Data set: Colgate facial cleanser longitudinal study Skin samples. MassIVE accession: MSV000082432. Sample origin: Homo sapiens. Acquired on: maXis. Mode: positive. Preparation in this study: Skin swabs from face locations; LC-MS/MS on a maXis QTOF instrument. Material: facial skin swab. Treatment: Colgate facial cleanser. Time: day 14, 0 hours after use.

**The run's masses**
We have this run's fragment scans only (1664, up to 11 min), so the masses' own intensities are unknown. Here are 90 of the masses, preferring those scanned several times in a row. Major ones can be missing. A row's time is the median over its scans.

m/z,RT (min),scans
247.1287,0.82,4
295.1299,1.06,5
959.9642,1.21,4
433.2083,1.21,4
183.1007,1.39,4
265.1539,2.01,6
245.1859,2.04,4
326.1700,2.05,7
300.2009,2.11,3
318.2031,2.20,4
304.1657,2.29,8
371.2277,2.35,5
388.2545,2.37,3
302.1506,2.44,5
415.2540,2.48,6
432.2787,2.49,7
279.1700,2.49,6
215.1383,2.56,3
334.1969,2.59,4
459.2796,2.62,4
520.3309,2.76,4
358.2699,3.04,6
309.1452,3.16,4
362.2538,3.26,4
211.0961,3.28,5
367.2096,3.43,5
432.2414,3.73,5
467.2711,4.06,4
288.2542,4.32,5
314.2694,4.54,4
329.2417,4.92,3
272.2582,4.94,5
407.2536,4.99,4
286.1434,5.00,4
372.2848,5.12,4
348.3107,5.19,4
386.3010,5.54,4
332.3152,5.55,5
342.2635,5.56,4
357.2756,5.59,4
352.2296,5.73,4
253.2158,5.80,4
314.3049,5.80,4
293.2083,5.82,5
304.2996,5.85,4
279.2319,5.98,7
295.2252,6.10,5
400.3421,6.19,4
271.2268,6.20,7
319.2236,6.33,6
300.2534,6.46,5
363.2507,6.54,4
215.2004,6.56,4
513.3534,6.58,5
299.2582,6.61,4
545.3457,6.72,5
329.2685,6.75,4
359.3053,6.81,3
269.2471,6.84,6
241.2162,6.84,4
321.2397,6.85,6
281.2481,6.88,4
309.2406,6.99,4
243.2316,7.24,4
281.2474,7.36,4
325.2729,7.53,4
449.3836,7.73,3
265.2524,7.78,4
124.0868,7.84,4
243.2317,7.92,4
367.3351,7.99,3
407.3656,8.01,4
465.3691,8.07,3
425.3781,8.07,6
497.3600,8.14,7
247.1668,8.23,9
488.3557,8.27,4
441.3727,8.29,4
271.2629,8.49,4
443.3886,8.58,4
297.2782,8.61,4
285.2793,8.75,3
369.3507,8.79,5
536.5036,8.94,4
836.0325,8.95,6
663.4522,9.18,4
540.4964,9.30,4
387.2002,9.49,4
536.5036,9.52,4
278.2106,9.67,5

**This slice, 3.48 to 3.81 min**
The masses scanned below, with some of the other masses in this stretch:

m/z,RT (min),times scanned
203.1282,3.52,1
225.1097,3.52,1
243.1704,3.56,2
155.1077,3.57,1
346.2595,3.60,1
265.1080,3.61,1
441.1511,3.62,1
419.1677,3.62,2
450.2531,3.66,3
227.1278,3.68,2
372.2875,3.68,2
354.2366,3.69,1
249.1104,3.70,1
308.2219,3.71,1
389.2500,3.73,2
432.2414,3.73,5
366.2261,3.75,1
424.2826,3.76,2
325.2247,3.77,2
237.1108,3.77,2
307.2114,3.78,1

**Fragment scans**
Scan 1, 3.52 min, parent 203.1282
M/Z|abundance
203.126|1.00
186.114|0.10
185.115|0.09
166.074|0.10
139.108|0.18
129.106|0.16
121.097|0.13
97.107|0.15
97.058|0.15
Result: Ion formula C10H19O4+; adduct and structure open. This scan alone may not settle the call.

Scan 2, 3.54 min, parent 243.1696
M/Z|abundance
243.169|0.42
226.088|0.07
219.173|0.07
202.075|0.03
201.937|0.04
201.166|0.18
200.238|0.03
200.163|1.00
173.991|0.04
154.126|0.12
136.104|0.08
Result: Tentative composition C12H23N2O3+. This scan alone may not settle the call. Confidence 0.75.
Peak formulas, by exact mass: 200.163: C11H22NO2+; 243.169: C12H23N2O3+ precursor

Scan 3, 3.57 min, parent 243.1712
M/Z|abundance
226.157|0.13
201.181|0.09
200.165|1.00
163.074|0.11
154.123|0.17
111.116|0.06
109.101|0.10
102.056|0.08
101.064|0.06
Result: Tentative composition C12H23N2O3+. This scan alone may not settle the call. Confidence 0.72.
Peak formulas, by exact mass: 102.056: C4H8NO2+; 109.101: C8H13+; 111.116: C8H15+; 154.123: C9H16NO+; 200.165: C11H22NO2+

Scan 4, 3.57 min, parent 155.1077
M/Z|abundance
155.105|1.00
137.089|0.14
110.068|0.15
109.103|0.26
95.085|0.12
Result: Ion formula C9H15O2+; adduct and structure open. This scan alone may not settle the call.

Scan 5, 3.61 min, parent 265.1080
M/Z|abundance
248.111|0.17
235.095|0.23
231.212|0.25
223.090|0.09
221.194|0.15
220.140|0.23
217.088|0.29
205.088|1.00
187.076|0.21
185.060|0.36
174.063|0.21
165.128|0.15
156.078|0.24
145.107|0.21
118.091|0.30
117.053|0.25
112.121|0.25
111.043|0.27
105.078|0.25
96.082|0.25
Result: Ion formula C14H17O5+; adduct and structure open. This scan alone may not settle the call. Some main peaks are unassigned, so the spectrum may be mixed.

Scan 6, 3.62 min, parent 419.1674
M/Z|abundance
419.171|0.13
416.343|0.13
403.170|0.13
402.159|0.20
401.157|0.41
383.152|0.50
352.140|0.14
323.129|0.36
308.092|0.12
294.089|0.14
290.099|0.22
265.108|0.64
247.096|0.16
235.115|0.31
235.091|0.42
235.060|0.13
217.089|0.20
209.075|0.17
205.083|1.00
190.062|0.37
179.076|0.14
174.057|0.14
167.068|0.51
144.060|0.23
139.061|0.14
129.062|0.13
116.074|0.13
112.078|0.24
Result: Tentative composition C22H27O8+. Some main peaks are unassigned, so the spectrum may be mixed.

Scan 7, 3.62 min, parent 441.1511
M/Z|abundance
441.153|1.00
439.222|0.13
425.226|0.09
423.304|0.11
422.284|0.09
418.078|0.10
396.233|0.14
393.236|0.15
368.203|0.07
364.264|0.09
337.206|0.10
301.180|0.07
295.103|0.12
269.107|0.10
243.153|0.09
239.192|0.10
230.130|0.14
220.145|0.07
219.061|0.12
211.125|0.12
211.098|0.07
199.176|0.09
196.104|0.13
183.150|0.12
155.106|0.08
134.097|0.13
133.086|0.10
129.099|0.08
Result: Tentative composition C22H26NaO8+. This scan alone may not settle the call.

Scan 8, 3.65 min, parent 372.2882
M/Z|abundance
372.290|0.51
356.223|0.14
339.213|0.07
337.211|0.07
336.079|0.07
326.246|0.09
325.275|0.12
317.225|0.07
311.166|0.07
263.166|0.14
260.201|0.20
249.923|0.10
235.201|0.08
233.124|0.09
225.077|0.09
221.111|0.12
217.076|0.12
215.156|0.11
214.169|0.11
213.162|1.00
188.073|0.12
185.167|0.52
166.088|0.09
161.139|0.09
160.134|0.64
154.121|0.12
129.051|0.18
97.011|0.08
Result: Tentative composition C24H38NO2+. Confidence 0.60.
Peak formulas, by exact mass: 154.121: C9H16NO+; 160.134: C8H18NO2+; 213.162: C16H21+; 260.201: C17H26NO+; 326.246: C22H32NO+; 372.290: C24H38NO2+ precursor

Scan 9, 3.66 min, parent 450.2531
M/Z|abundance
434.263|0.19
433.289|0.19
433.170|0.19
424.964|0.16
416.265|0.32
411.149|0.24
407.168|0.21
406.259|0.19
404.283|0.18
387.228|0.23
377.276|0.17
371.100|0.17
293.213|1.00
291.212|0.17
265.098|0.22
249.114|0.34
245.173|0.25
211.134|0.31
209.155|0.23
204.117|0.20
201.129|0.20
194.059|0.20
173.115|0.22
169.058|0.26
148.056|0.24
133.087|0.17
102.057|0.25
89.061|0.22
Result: Mass differences fit H2S to 416.265. Fragments with one fitting formula: 89.061 C4H9O2+.

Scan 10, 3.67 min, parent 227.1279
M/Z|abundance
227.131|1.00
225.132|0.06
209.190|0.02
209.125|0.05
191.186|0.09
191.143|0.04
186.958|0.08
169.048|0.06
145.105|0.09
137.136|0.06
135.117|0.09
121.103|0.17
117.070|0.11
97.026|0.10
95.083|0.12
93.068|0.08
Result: Fragments with one fitting formula: 135.117 C10H15+.

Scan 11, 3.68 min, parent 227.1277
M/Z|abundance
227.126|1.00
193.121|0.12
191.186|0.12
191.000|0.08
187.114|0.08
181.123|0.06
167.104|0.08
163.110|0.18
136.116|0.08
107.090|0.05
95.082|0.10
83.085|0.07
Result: Ion formula C12H19O4+; adduct and structure open. This scan alone may not settle the call.

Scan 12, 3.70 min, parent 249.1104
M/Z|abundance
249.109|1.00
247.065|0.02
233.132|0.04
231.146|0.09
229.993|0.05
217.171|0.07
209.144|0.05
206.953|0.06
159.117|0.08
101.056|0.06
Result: Tentative composition C12H18NaO4+. This scan alone may not settle the call.

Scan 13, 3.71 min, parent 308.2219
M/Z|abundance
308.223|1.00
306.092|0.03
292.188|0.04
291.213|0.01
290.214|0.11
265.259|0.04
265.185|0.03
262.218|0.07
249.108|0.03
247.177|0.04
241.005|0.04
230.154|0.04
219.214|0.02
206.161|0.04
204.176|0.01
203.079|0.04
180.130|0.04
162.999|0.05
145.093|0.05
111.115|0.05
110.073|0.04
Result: Ion formula C18H30NO3+; adduct and structure open.

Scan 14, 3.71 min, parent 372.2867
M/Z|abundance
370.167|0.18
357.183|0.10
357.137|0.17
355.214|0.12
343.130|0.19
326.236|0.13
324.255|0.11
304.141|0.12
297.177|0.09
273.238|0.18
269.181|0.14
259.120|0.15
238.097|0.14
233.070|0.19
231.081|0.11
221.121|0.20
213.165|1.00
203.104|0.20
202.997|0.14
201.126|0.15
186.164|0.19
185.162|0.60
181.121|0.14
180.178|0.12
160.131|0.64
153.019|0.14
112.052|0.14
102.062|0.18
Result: Tentative composition C19H38N3O4+. This scan alone may not settle the call. Some main peaks are unassigned, so the spectrum may be mixed.

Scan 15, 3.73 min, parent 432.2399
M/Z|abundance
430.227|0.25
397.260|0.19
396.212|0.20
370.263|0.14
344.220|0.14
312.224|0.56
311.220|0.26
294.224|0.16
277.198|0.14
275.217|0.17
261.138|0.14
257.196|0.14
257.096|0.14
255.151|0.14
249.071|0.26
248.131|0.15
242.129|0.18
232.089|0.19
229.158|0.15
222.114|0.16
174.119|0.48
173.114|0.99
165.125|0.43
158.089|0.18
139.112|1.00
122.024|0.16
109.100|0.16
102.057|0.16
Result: Mass differences fit C8H13NO5 to 229.158. Fragments with one fitting formula: 139.112 C9H15O+.

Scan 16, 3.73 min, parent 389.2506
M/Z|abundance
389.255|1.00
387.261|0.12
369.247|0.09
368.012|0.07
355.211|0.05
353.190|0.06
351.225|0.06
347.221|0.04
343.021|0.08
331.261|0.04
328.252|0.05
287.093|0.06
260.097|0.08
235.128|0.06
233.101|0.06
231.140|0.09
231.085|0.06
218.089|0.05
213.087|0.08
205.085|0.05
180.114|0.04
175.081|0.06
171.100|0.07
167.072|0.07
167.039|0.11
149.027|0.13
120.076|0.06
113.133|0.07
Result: Mass differences fit HF to 369.247. Fragments with one fitting formula: 113.133 C8H17+.

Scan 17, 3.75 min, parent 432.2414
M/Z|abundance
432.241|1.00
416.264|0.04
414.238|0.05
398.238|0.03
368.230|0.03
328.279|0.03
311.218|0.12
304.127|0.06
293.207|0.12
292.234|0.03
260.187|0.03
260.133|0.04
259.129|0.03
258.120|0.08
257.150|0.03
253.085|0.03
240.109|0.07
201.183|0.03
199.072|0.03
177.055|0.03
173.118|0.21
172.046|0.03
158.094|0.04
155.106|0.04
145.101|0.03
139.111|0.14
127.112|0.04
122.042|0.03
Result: Fragments with one fitting formula: 145.101 C11H13+.

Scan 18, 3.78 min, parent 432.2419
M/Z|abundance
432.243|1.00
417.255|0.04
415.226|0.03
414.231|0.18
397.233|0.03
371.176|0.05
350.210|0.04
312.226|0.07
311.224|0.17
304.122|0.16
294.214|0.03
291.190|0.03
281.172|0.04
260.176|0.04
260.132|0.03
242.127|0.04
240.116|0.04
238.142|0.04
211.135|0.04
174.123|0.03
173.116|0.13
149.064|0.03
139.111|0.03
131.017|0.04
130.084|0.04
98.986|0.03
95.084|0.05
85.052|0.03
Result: Mass differences fit H2O to 414.231.

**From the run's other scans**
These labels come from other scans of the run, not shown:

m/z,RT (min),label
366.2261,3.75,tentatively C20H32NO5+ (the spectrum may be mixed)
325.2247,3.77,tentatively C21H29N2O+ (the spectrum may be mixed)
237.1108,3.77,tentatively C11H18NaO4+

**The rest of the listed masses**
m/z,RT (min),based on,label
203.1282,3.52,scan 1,probably C10H19O4+
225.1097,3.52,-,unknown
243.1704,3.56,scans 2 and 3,tentatively C12H23N2O3+
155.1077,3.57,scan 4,probably C9H15O2+
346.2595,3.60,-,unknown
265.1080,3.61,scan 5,probably C14H17O5+ (the spectrum may be mixed)
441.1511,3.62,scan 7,tentatively C22H26NaO8+
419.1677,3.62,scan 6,tentatively C22H27O8+ (the spectrum may be mixed)
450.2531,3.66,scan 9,unknown
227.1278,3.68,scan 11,probably C12H19O4+
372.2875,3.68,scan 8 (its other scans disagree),tentatively C24H38NO2+
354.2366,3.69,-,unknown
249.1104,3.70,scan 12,tentatively C12H18NaO4+
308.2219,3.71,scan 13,probably C18H30NO3+
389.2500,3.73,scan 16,unknown
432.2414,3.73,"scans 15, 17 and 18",unknown
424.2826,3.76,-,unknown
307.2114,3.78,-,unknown